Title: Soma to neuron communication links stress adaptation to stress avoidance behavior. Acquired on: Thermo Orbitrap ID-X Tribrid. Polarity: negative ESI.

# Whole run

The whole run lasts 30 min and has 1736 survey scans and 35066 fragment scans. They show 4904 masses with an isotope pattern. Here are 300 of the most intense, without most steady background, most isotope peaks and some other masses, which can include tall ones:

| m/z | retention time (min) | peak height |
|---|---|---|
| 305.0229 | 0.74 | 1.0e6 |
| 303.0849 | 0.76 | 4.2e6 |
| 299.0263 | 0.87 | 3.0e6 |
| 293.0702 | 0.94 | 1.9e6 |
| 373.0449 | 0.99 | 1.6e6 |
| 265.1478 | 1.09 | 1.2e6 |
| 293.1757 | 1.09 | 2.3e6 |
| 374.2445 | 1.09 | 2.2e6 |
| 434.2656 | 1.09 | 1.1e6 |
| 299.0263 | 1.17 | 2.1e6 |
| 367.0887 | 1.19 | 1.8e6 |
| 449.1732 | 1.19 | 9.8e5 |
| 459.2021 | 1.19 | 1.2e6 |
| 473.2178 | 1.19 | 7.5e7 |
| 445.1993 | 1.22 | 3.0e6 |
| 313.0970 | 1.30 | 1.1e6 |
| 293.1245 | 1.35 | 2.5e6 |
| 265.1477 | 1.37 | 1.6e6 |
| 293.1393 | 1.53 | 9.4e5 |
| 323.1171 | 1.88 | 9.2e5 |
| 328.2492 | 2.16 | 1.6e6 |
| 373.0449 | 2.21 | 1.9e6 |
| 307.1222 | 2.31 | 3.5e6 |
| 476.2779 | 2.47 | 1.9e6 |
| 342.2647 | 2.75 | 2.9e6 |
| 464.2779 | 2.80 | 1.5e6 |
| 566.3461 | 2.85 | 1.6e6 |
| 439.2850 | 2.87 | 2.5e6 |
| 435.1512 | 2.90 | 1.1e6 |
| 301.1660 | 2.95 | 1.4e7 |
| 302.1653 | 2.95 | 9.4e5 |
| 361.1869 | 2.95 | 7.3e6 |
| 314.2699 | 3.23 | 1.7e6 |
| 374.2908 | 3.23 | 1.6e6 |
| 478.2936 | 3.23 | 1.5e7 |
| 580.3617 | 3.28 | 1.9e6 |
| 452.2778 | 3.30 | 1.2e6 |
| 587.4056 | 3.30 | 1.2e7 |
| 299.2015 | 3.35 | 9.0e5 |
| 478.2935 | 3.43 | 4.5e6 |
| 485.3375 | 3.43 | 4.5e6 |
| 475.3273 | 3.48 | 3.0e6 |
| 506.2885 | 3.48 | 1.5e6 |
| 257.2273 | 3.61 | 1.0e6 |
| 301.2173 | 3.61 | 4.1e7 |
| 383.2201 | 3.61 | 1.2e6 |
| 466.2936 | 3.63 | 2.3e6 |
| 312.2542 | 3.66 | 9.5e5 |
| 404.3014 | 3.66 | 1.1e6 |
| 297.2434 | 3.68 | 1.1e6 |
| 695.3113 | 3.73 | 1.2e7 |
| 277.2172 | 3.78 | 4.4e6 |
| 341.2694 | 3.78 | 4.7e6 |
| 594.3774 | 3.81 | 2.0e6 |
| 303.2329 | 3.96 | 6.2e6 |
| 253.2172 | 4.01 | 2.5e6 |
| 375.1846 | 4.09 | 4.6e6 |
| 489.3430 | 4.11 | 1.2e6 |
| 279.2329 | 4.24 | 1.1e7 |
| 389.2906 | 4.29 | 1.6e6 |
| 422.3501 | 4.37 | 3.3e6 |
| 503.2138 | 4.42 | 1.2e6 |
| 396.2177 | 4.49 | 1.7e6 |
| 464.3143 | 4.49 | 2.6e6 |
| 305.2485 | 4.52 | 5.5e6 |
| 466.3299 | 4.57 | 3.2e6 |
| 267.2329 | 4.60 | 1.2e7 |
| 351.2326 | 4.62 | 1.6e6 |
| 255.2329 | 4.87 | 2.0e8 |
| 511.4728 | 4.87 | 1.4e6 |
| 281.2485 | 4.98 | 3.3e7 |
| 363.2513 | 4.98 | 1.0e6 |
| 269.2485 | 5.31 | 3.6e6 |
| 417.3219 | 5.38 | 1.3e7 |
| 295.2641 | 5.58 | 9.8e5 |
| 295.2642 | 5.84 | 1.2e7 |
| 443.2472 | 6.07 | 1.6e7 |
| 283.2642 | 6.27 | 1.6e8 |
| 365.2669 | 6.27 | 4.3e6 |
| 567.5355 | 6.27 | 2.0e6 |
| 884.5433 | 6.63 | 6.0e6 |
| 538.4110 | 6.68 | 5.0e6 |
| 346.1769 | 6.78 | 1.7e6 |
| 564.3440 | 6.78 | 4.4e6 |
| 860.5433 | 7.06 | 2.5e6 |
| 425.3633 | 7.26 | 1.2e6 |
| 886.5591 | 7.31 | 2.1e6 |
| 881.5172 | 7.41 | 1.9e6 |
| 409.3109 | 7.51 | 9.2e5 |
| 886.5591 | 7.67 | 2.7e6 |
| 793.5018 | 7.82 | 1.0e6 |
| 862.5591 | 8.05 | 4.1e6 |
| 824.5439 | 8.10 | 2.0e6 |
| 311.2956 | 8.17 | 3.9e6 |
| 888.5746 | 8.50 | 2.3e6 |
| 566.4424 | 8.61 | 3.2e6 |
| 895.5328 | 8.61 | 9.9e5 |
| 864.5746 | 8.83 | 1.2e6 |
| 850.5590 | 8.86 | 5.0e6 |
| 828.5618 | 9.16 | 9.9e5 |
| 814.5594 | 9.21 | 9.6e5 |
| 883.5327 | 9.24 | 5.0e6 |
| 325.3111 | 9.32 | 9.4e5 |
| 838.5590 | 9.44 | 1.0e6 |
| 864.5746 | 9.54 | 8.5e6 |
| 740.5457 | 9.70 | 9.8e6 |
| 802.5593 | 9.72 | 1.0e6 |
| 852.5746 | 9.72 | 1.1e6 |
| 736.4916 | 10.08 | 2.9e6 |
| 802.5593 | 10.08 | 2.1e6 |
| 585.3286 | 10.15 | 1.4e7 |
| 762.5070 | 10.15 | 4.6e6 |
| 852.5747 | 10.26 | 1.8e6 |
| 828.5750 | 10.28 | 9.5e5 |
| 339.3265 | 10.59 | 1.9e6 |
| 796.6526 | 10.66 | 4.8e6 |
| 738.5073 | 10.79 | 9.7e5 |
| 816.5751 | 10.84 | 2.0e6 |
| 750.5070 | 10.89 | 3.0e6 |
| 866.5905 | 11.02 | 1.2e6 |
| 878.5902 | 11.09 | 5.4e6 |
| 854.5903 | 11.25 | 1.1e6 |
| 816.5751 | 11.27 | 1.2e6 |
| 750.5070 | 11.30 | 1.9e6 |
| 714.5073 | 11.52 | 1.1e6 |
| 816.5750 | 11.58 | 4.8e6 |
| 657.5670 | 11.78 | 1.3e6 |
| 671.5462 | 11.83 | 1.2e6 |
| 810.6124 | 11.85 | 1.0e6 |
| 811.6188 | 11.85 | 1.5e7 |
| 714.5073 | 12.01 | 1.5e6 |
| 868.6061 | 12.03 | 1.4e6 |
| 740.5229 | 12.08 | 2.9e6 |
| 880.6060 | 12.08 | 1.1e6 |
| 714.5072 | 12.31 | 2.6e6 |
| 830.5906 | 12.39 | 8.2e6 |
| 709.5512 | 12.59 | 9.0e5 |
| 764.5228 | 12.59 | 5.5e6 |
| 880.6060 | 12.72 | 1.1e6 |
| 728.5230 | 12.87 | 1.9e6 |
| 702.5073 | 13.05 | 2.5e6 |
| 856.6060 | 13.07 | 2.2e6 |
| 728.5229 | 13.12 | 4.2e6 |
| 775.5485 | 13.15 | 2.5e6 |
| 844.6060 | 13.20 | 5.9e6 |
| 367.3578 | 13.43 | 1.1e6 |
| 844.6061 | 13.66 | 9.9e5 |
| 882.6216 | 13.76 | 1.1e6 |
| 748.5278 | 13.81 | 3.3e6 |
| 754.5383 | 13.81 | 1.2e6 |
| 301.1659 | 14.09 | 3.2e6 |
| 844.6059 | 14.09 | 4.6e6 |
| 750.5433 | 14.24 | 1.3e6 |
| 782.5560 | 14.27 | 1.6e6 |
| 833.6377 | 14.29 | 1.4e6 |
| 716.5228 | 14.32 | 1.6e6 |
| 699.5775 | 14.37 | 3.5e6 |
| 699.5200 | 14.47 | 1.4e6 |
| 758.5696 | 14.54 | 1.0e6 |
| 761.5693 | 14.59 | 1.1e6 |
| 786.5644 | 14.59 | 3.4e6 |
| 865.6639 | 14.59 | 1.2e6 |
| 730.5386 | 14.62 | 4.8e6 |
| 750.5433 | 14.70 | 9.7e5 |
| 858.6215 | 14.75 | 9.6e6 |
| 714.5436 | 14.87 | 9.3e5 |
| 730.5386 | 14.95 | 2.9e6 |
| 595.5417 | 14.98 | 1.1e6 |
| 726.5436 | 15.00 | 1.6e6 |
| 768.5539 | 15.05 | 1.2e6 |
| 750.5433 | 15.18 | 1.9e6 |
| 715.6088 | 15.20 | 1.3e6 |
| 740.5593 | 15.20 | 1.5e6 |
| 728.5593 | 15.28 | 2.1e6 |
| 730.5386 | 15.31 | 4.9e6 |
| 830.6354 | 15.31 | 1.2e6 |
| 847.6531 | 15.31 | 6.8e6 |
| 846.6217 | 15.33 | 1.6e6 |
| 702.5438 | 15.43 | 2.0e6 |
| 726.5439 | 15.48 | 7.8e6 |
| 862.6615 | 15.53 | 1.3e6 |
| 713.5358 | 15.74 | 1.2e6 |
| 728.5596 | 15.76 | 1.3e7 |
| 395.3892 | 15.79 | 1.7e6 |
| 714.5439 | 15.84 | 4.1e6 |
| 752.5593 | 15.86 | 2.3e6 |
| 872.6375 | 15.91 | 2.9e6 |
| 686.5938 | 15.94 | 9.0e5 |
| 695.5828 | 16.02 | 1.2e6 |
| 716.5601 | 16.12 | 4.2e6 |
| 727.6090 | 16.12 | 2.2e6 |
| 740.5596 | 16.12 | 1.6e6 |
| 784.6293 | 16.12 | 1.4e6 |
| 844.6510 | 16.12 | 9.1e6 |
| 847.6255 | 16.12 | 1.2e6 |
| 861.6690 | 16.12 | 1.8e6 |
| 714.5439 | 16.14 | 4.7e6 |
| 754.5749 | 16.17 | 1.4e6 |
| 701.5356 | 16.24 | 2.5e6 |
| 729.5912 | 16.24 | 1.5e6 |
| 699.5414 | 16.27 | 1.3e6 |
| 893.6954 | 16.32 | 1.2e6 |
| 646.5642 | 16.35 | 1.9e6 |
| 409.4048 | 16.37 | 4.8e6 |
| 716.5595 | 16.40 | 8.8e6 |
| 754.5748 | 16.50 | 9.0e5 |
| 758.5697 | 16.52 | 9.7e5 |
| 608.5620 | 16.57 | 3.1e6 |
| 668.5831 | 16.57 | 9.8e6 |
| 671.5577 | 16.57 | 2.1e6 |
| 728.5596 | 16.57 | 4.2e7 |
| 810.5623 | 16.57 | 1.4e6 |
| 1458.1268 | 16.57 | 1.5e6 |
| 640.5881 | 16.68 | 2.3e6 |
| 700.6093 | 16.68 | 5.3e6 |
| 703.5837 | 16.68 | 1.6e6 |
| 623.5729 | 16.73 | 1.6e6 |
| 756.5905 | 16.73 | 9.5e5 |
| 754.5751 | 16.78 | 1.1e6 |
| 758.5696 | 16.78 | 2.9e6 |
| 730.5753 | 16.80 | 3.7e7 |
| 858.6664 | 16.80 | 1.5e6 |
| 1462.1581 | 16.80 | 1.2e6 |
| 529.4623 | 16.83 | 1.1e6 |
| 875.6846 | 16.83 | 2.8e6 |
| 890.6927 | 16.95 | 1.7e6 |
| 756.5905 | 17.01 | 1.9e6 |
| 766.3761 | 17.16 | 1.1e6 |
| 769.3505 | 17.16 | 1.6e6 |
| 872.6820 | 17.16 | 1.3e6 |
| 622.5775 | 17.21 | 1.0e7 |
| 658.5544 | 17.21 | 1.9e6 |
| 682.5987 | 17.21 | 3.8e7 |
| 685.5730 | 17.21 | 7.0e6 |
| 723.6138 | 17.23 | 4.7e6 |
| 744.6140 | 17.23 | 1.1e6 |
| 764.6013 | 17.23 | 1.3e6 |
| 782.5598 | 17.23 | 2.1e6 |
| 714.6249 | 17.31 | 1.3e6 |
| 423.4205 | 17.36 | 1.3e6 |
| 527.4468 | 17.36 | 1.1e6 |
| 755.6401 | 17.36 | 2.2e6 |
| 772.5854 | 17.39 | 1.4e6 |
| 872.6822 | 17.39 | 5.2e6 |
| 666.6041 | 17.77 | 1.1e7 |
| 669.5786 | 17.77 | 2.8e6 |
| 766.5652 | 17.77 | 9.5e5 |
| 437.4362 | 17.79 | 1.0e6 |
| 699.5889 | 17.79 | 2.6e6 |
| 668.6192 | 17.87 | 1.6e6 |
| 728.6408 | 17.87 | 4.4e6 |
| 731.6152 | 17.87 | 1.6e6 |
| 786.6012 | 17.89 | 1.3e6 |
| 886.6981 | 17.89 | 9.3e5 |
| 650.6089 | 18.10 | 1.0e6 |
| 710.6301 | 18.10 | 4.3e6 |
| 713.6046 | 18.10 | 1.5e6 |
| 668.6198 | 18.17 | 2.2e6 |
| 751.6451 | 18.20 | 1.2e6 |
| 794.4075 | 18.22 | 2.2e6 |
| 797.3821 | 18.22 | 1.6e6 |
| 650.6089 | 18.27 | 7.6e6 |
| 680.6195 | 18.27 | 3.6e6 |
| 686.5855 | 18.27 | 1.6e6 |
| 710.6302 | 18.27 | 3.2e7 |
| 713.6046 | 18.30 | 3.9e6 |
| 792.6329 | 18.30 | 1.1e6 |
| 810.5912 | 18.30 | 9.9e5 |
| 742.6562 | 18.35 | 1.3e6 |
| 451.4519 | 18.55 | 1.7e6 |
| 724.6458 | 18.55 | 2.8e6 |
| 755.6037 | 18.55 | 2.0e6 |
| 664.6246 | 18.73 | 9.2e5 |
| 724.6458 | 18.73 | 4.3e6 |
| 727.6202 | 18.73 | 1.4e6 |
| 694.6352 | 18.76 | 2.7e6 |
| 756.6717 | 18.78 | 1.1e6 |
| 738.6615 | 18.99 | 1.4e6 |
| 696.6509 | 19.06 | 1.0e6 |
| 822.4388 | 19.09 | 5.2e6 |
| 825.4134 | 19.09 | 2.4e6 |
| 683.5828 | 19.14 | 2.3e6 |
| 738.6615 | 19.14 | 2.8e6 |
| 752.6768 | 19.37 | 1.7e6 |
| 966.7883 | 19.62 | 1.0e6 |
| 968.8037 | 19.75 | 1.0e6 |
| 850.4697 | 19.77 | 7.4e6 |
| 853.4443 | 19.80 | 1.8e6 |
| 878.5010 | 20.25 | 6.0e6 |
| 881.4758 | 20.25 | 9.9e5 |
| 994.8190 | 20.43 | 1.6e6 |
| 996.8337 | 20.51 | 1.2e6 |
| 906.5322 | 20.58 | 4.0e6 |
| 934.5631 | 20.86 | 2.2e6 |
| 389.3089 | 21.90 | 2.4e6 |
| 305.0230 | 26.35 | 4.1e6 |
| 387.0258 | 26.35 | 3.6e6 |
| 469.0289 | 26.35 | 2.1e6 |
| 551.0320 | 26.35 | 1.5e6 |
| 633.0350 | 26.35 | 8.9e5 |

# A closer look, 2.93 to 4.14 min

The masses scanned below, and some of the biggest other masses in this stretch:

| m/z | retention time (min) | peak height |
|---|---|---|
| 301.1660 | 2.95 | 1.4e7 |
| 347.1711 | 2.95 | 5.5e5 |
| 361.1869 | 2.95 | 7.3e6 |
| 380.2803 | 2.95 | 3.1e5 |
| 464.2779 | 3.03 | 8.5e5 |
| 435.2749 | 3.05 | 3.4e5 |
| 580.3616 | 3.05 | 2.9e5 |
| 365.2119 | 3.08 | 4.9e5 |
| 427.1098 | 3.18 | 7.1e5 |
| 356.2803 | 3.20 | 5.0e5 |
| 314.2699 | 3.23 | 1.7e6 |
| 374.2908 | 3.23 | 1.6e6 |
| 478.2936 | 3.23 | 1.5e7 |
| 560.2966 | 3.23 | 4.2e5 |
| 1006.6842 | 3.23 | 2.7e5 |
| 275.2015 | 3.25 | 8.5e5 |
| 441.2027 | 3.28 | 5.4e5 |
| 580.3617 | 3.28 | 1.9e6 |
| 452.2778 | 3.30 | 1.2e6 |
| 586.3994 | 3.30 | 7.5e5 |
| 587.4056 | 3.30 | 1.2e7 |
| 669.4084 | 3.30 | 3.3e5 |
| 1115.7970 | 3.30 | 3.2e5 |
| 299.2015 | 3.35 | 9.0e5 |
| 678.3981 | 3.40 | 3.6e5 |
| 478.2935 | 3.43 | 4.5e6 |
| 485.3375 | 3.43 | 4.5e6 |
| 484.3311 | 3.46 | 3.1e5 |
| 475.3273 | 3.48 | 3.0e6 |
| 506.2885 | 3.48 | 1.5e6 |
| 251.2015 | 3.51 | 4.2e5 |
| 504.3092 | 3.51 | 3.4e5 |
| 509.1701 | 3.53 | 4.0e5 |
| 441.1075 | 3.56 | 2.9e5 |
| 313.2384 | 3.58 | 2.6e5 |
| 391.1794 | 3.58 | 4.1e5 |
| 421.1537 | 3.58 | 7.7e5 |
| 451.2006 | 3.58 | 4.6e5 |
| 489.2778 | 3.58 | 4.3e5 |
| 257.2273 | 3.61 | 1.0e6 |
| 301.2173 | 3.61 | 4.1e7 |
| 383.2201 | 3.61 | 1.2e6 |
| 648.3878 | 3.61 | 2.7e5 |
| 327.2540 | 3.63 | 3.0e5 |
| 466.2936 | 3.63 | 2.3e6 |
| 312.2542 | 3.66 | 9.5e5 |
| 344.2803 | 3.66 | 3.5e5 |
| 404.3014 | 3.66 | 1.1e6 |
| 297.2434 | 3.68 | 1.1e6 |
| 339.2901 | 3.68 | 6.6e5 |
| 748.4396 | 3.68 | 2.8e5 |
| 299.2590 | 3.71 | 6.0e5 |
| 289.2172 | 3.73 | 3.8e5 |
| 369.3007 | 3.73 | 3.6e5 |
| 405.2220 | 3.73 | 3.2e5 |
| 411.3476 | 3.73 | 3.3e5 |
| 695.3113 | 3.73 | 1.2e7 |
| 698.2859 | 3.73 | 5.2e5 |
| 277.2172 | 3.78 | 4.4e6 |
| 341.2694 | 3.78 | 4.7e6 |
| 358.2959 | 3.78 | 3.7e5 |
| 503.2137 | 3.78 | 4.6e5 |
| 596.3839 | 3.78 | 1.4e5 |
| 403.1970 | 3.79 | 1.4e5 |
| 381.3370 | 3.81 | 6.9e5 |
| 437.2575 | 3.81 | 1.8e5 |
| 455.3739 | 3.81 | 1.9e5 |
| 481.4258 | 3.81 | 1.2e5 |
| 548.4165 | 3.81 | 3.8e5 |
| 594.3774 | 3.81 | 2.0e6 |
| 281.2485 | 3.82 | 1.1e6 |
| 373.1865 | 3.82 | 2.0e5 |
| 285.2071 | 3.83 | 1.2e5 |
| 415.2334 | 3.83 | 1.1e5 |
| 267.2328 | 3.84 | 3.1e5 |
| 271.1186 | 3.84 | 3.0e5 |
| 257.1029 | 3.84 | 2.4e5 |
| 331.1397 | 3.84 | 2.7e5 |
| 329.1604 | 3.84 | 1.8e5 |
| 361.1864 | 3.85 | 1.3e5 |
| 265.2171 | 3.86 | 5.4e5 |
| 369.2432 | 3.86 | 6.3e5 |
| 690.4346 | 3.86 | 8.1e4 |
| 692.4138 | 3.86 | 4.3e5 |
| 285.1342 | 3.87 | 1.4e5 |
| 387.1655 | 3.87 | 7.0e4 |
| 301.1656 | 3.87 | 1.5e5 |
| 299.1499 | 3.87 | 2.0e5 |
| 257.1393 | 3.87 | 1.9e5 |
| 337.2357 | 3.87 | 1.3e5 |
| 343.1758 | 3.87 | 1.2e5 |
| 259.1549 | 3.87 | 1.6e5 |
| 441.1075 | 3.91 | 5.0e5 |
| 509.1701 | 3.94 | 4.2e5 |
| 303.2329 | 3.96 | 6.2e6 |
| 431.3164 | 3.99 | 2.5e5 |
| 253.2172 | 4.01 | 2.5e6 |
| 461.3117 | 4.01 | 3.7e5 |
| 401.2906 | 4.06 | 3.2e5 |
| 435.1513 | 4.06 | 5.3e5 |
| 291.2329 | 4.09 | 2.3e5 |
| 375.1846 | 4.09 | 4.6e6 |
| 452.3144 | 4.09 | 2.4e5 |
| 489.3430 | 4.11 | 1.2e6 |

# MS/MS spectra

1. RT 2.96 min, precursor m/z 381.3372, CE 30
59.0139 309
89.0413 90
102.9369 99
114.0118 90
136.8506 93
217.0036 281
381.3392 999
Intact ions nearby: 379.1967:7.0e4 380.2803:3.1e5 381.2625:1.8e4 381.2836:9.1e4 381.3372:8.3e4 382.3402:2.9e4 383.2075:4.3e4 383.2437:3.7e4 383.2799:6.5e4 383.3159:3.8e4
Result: Tentative composition C24H45O3-. A better scan would help confirm this. The spectrum may be mixed.

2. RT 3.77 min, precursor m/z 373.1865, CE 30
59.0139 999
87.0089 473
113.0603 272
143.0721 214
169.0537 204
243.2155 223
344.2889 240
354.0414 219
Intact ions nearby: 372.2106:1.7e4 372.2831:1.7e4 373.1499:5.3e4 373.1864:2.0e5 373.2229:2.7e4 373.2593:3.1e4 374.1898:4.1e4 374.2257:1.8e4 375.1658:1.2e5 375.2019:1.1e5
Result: Assigned product ions: 143.0721 C7H11O3-, 113.0603 C6H9O2-, 87.0089 C3H3O3-, 59.0139 C2H3O2-. Composition C18H29O8-; not identified further.

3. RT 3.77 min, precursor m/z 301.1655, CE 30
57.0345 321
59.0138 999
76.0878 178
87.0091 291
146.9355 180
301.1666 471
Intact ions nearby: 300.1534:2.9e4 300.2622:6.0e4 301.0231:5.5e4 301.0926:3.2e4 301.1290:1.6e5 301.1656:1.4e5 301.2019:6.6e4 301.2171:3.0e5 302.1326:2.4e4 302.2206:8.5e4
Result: Assigned product ions: 87.0091 C3H3O3-, 59.0138 C2H3O2-, 57.0345 C3H5O-. Composition C15H25O6-; not identified further.

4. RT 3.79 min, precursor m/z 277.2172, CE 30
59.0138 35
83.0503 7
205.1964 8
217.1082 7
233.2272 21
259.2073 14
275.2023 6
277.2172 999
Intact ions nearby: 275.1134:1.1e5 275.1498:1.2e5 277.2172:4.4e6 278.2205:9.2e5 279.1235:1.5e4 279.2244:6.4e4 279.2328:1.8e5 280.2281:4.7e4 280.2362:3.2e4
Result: Assigned ions: 259.2073 C18H27O-, 233.2272 C17H29-, 205.1964 C15H25-, 83.0503 C5H7O-, 59.0138 C2H3O2-. Composition C18H29O2-; not identified further.

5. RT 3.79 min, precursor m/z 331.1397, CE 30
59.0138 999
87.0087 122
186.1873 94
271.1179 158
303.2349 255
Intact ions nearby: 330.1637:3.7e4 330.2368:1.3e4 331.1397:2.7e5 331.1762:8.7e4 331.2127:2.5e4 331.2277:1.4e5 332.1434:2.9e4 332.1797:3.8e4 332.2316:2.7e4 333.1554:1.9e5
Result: Assigned ions: 271.1179 C13H19O6-, 87.0087 C3H3O3-, 59.0138 C2H3O2-. Composition C15H23O8-; not identified further.

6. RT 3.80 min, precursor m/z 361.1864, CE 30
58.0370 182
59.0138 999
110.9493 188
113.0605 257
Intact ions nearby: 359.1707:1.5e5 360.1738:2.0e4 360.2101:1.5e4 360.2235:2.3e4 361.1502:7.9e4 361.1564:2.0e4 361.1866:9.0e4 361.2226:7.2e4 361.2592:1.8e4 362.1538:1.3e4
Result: Fragment formulas: 113.0605 C6H9O2-, 59.0138 C2H3O2-. Composition C17H29O8-; not identified further.

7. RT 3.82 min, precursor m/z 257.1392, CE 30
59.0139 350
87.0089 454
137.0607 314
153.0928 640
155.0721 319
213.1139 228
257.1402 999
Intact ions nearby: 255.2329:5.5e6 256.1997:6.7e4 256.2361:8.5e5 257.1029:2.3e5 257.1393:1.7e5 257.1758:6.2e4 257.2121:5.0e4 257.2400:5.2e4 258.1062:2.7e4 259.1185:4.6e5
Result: Assigned ions: 213.1139 C11H17O4-, 155.0721 C8H11O3-, 153.0928 C9H13O2-, 137.0607 C8H9O2-, 87.0089 C3H3O3-, 59.0139 C2H3O2-. Composition C13H21O5-; not identified further.

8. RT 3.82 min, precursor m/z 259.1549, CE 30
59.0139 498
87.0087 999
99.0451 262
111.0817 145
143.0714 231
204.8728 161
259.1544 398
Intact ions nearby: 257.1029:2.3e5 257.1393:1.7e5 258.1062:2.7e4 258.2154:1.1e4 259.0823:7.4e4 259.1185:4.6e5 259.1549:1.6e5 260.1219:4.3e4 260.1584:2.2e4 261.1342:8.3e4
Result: Fragments: 143.0714 C7H11O3-, 99.0451 C5H7O2-, 87.0087 C3H3O3-, 59.0139 C2H3O2-. Composition C13H23O5-; not identified further.

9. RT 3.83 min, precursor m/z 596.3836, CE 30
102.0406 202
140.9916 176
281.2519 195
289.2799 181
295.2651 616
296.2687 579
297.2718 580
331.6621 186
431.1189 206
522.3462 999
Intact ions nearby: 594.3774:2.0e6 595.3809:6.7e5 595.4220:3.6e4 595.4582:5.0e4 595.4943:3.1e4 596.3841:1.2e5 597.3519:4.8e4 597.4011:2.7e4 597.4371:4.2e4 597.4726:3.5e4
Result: Tentative composition C29H57NO9P-. The selected precursor is its M+2 isotope peak.

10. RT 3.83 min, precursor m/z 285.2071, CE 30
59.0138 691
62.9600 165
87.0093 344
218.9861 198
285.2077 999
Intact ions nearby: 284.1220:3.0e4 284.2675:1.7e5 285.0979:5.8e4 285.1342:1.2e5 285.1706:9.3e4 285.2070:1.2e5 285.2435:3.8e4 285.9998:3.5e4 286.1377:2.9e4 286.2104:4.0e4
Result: Peaks explained: 87.0093 C3H3O3-, 59.0138 C2H3O2-. Composition C16H29O4-; not identified further.

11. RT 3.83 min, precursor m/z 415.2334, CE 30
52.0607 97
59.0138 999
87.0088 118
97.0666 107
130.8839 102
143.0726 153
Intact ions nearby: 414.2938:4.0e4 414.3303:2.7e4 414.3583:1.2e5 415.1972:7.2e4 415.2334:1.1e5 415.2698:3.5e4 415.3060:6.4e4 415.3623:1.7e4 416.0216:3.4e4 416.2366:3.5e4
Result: Assigned ions: 97.0666 C6H9O-, 87.0088 C3H3O3-, 59.0138 C2H3O2-. Composition C21H35O8-; not identified further.

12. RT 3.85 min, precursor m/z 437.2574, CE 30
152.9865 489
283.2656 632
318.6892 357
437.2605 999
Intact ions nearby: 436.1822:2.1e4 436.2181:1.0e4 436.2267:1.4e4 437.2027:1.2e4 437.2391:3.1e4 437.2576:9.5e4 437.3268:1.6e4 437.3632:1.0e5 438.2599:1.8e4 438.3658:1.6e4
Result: Tentative composition C21H41O7S-. The spectrum may be mixed.

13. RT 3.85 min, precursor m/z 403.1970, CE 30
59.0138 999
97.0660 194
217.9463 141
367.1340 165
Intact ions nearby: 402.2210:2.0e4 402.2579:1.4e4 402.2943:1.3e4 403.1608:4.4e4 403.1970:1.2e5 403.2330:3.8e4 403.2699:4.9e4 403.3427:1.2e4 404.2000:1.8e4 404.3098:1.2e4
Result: Fragments: 97.0660 C6H9O-, 59.0138 C2H3O2-. Tentative composition C19H31O9-. The spectrum may be mixed.

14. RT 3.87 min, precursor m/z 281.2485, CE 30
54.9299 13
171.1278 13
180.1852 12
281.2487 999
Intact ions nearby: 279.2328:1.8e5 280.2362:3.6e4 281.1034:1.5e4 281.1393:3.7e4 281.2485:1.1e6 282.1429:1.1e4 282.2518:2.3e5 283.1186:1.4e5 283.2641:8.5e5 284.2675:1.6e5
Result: Tentative composition C18H33O2-. Possibly formed in the source.

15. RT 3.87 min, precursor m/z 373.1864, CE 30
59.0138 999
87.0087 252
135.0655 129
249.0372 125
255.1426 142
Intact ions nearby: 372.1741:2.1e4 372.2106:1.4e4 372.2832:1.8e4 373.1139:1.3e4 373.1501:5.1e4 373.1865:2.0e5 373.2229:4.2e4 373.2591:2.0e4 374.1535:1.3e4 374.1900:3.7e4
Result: Fragment formulas: 135.0655 C5H11O4-, 87.0087 C3H3O3-, 59.0138 C2H3O2-. Composition C18H29O8-; not identified further.

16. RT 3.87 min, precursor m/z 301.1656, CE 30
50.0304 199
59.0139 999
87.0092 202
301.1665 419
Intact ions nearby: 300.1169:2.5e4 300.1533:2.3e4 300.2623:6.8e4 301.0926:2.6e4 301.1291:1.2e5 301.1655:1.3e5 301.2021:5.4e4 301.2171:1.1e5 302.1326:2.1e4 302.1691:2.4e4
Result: Assigned product ions: 87.0092 C3H3O3-, 59.0139 C2H3O2-. Composition C15H25O6-; not identified further.

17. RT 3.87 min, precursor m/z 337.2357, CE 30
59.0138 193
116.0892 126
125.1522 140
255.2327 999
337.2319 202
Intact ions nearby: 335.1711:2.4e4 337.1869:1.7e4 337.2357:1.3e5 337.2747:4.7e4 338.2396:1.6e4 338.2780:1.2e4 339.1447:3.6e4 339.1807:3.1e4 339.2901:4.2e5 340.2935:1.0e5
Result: Tentative composition C18H34NaO4-. Another ion of the same compound would help confirm this.

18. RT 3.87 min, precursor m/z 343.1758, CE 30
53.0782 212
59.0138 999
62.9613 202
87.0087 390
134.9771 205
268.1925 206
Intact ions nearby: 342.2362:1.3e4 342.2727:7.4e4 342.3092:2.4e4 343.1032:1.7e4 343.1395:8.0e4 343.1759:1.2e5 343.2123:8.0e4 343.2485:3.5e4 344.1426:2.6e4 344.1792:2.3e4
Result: Peaks explained: 87.0087 C3H3O3-, 59.0138 C2H3O2-. Tentative composition C17H27O7-. The spectrum may be mixed.

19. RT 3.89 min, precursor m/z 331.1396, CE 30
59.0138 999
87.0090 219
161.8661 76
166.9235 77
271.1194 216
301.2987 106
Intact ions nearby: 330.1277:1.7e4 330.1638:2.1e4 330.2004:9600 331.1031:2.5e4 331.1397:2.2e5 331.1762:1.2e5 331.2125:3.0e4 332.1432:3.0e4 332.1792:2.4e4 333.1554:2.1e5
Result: Fragments: 271.1194 C13H19O6-, 87.0090 C3H3O3-, 59.0138 C2H3O2-. Composition C15H23O8-; not identified further.

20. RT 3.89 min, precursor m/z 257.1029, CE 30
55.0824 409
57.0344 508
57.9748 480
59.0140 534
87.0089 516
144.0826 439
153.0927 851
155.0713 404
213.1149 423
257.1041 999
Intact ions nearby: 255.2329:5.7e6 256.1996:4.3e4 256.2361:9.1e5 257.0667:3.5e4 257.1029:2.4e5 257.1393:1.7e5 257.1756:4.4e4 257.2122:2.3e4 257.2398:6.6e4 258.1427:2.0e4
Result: Fragment formulas: 153.0927 C9H13O2-, 87.0089 C3H3O3-, 59.0140 C2H3O2-, 57.0344 C3H5O-. Composition C12H17O6-; not identified further.

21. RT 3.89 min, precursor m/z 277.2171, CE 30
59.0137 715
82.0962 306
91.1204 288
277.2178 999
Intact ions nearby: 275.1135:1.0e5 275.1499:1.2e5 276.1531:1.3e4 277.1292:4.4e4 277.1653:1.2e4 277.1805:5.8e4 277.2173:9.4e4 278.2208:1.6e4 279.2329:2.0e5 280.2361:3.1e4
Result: Tentative composition C18H29O2-. The spectrum may be mixed.

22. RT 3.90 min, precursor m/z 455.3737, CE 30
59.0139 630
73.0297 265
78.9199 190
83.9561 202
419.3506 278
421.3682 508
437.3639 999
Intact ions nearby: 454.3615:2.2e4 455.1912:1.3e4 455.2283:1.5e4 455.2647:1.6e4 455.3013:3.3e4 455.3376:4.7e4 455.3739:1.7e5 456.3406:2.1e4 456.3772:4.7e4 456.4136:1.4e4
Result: Assigned product ions: 437.3639 C27H49O4-, 59.0139 C2H3O2-. Composition C27H51O5-; not identified further.

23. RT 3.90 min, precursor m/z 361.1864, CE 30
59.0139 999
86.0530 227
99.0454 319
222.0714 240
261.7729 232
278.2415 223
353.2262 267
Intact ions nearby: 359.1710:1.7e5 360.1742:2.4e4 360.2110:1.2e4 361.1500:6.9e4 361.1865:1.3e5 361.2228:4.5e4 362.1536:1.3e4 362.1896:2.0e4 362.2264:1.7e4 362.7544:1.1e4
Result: Peaks explained: 99.0454 C5H7O2-, 59.0139 C2H3O2-. Composition C17H29O8-; not identified further.

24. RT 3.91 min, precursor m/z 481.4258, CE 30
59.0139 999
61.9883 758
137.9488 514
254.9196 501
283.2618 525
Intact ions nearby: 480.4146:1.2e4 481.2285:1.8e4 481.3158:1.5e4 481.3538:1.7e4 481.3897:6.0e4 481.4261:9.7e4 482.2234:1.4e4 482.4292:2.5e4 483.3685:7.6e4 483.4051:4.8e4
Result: Tentative composition C30H57O4-. A better scan would help confirm this. The spectrum may be mixed.

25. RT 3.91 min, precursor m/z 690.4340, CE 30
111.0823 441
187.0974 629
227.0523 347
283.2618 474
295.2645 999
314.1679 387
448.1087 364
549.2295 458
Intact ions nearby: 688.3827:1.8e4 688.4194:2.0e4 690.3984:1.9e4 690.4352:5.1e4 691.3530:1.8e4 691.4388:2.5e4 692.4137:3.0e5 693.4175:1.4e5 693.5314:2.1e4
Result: Peaks explained: 295.2645 C19H35O2-, 187.0974 C9H15O4-. Tentative composition C35H65NO10P-.

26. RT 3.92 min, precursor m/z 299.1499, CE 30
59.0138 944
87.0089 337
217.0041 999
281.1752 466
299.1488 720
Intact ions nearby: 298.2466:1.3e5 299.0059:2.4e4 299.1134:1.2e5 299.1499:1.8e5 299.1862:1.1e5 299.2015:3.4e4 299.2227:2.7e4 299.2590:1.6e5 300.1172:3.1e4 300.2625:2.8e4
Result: Composition C15H23O6-; not identified further. Another ion of the same compound would help confirm this. The spectrum may be mixed.

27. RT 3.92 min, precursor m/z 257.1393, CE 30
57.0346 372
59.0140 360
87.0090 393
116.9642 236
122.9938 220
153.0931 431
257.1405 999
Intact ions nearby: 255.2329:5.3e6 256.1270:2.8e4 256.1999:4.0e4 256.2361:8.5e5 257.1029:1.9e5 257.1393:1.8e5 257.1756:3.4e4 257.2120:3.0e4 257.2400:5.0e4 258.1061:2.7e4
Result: Assigned product ions: 153.0931 C9H13O2-, 87.0090 C3H3O3-, 59.0140 C2H3O2-, 57.0346 C3H5O-. Composition C13H21O5-; not identified further.

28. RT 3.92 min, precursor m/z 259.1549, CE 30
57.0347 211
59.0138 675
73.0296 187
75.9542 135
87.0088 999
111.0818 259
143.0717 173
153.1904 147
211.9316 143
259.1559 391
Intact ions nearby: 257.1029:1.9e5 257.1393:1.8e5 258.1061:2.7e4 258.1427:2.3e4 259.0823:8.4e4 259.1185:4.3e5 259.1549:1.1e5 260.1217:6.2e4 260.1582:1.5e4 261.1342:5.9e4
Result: Fragment formulas: 143.0717 C7H11O3-, 111.0818 C7H11O-, 87.0088 C3H3O3-, 73.0296 C3H5O2-, 59.0138 C2H3O2-, 57.0347 C3H5O-. Composition C13H23O5-; not identified further.

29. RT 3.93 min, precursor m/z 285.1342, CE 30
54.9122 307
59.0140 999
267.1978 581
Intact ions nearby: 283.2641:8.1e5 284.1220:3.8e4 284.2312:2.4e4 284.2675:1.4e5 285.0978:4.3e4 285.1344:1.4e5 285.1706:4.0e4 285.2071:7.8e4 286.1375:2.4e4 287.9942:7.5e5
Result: Tentative composition C14H21O6-. The spectrum may be mixed.

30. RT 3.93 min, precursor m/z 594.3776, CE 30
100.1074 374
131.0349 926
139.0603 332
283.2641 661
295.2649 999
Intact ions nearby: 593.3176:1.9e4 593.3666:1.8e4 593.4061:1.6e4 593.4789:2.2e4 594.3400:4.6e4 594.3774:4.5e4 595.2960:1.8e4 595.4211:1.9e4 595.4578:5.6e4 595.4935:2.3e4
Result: Tentatively the lipid LPC 19:1 (C27H54NO7P, [M+CH3COO]-). A better scan would help confirm this. The spectrum may be mixed.

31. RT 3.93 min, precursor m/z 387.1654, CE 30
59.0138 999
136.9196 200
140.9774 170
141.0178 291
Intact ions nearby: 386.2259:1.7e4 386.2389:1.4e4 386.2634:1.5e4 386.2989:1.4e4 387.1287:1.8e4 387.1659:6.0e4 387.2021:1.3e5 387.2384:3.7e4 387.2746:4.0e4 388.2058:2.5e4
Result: Composition C18H27O9-; not identified further.

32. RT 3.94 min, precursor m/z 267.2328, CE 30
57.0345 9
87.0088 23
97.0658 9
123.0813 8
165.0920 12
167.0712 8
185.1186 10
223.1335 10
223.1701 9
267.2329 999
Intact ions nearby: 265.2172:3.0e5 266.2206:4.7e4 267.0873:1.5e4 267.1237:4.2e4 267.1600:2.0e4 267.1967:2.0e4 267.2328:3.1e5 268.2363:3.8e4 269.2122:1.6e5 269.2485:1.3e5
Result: Assigned product ions: 223.1701 C14H23O2-, 123.0813 C8H11O-, 97.0658 C6H9O-, 57.0345 C3H5O-. Composition C17H31O2-; not identified further.

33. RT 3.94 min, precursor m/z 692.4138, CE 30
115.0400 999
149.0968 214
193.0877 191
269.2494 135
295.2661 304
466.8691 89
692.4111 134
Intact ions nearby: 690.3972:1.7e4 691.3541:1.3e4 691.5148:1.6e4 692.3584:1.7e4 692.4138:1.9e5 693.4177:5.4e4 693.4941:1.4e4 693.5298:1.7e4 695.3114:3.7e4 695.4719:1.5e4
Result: Formula: undetermined. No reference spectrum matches.

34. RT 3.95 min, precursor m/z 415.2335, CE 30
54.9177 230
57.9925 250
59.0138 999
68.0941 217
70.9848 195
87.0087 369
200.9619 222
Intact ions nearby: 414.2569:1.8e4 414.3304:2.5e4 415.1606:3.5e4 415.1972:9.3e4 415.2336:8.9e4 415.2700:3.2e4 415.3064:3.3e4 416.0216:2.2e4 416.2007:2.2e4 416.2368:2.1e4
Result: Assigned product ions: 87.0087 C3H3O3-, 59.0138 C2H3O2-. Tentative composition C21H35O8-. The spectrum may be mixed.

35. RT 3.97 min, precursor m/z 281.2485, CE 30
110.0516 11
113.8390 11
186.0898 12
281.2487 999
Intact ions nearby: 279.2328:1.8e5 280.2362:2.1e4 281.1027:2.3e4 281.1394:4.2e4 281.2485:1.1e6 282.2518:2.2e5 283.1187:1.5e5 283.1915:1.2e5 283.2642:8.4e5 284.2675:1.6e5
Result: Tentative composition C18H33O2-. Possibly formed in the source.

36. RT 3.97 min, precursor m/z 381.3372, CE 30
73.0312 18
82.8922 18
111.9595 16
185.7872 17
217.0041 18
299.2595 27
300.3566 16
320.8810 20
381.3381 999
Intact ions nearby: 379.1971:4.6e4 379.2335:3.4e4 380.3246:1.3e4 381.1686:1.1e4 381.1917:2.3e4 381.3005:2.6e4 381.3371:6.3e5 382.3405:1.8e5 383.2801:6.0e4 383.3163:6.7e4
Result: Tentative composition C24H45O3-.

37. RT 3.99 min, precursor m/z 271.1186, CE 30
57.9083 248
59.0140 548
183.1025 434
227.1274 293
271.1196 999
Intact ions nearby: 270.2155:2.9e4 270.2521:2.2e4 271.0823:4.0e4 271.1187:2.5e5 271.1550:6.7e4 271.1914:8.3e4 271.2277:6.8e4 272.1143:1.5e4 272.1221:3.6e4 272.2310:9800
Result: Peaks explained: 183.1025 C10H15O3-, 59.0140 C2H3O2-. Tentative composition C13H19O6-. The spectrum may be mixed.

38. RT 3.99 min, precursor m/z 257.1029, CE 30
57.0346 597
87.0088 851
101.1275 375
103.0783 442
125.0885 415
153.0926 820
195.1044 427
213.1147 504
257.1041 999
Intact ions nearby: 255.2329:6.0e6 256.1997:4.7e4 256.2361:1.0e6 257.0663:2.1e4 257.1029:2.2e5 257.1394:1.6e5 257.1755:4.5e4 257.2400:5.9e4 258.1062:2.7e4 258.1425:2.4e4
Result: Assigned ions: 153.0926 C9H13O2-, 87.0088 C3H3O3-, 57.0346 C3H5O-. Tentative composition C12H17O6-. The spectrum may be mixed.
Possible structures for C12H18O6 [M-H]- (probability): CC1CC2OC2CC1CC(O)(CC(=O)O)C(=O)O 10%; 2,7-diacetyloctanedioic acid, CC(=O)C(CCCCC(C(C)=O)C(=O)O)C(=O)O 7%; none of these 83%

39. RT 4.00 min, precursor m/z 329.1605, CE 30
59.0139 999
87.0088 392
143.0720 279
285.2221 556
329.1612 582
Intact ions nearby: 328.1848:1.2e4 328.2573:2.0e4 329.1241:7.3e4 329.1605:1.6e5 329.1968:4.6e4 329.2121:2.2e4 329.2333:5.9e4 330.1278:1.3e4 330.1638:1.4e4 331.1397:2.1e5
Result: Tentative composition C16H25O7-. A better scan would help confirm this. The spectrum may be mixed.

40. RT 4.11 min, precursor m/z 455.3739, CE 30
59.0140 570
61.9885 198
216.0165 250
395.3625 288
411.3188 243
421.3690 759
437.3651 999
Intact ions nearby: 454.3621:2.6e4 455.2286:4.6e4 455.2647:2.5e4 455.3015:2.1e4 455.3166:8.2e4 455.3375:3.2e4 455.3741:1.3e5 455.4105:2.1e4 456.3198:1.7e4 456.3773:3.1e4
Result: Composition C27H51O5-; not identified further. The spectrum may be mixed.

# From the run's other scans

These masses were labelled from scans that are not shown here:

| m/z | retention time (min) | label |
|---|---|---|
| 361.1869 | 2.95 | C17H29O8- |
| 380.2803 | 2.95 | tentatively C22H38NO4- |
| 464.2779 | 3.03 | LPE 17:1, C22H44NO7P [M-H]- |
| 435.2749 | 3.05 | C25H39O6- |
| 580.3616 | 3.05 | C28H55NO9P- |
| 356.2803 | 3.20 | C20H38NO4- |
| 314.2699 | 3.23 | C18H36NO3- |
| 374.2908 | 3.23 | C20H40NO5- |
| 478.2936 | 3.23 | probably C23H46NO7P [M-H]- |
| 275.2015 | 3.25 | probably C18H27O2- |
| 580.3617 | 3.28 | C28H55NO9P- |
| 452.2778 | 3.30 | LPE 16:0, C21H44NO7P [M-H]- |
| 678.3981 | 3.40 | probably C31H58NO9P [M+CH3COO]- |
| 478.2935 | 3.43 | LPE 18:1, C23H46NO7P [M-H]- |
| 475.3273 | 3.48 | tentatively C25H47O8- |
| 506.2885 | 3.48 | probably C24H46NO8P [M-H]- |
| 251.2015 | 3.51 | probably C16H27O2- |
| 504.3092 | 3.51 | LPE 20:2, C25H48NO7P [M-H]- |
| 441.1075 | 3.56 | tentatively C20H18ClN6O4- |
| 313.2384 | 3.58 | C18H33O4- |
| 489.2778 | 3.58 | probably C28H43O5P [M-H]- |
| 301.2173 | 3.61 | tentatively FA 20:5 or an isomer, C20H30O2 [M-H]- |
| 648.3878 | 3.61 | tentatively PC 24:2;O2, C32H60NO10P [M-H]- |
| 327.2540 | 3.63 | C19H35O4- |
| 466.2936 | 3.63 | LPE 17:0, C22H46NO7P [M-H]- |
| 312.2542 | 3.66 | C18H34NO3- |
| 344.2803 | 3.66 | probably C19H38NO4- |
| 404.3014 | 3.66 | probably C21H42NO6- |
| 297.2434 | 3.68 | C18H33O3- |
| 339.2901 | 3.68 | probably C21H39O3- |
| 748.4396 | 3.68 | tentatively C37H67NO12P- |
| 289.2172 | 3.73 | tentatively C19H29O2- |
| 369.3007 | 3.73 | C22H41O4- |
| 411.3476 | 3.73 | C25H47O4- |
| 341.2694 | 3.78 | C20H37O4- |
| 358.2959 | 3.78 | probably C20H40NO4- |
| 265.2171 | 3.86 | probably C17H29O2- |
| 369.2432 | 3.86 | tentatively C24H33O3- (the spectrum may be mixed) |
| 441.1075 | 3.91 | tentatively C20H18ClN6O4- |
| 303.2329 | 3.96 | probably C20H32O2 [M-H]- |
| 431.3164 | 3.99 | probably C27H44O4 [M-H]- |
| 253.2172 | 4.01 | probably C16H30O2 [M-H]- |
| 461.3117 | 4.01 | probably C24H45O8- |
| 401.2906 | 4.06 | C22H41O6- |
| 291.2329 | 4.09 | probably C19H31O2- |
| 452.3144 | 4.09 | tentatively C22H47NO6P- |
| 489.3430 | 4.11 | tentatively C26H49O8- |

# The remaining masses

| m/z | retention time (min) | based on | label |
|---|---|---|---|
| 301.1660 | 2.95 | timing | probably [M-H]- of the molecule that gives 361.1869 (C15H26O6) |
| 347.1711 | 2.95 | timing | probably [M+HCOO]- of the molecule that gives 361.1869 (C15H26O6) |
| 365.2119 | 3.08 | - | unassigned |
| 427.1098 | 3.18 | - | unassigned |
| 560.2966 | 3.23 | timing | probably [M-H+CH3COONa]- of the molecule that gives 478.2936 (C23H46NO7P) |
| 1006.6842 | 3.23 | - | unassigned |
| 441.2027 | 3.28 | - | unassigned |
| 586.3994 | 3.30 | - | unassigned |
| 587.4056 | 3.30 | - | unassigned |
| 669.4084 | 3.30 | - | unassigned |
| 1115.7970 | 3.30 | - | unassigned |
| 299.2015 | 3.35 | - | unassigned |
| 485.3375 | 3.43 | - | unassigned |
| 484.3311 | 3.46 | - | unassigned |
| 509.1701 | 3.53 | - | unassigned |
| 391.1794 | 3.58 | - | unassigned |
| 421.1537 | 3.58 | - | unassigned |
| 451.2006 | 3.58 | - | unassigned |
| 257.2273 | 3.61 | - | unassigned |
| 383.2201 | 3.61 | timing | probably [M-H+CH3COONa]- of the molecule that gives 301.2173 (tentatively FA 20:5 or an isomer) |
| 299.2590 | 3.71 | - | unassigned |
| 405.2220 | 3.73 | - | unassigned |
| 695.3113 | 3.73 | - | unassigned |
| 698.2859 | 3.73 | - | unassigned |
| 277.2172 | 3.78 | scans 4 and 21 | C18H29O2- |
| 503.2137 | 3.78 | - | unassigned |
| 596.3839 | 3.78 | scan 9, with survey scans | probably an isotope peak of 594.3774 |
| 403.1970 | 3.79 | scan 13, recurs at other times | tentatively C19H31O9- (the spectrum may be mixed) (perhaps background, or a peak's tail) |
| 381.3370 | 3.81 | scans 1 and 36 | tentatively C24H45O3- (the spectrum may be mixed) |
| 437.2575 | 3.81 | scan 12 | tentatively C21H41O7S- (the spectrum may be mixed) |
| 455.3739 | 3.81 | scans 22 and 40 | C27H51O5- |
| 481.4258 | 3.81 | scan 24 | tentatively C30H57O4- (the spectrum may be mixed) |
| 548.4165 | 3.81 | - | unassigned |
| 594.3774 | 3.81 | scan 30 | tentatively LPC 19:1, C27H54NO7P [M+CH3COO]- (the spectrum may be mixed) |
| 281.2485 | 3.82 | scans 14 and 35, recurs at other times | tentatively C18H33O2- (perhaps background, or a peak's tail) |
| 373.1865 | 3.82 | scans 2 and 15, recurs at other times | C18H29O8- (perhaps background, or a peak's tail) |
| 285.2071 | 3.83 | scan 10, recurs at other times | C16H29O4- (perhaps background, or a peak's tail) |
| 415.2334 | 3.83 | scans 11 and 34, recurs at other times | C21H35O8- (perhaps background, or a peak's tail) |
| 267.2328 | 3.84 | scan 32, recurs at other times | probably C17H31O2- (perhaps background, or a peak's tail) |
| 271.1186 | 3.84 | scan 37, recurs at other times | tentatively C13H19O6- (the spectrum may be mixed) (perhaps background, or a peak's tail) |
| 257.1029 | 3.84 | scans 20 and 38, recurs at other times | C12H17O6- (perhaps background, or a peak's tail) |
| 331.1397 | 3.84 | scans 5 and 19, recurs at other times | C15H23O8- (perhaps background, or a peak's tail) |
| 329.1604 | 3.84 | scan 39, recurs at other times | tentatively C16H25O7- (the spectrum may be mixed) (perhaps background, or a peak's tail) |
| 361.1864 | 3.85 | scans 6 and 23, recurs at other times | C17H29O8- (perhaps background, or a peak's tail) |
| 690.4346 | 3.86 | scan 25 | tentatively C35H65NO10P- |
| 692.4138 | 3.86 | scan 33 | unassigned |
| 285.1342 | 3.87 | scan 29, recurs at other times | tentatively C14H21O6- (the spectrum may be mixed) (perhaps background, or a peak's tail) |
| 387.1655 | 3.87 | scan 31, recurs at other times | C18H27O9- (perhaps background, or a peak's tail) |
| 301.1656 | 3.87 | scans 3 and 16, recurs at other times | C15H25O6- (perhaps background, or a peak's tail) |
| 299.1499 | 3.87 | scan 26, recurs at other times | probably C15H23O6- (the spectrum may be mixed) (perhaps background, or a peak's tail) |
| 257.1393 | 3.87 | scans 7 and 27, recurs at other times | C13H21O5- (perhaps background, or a peak's tail) |
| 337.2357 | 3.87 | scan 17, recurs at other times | tentatively C18H34NaO4- (perhaps background, or a peak's tail) |
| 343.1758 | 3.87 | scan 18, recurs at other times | tentatively C17H27O7- (the spectrum may be mixed) (perhaps background, or a peak's tail) |
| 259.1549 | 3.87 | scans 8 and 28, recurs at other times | C13H23O5- (perhaps background, or a peak's tail) |
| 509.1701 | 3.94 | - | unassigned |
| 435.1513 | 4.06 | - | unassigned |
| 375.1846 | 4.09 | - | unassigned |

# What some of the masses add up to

- At 2.95 min, 3 masses probably come from one molecule, C15H26O6: 361.1869 [M+CH3COO]-, 301.1660 [M-H]- and 347.1711 [M+HCOO]-.
- At 3.23 min, 2 masses probably come from one molecule, C23H46NO7P: 478.2936 [M-H]- and 560.2966 [M-H+CH3COONa]-.
- At 3.61 min, 2 masses probably come from one molecule, tentatively FA 20:5 or an isomer (C20H30O2): 301.2173 [M-H]- and 383.2201 [M-H+CH3COONa]-.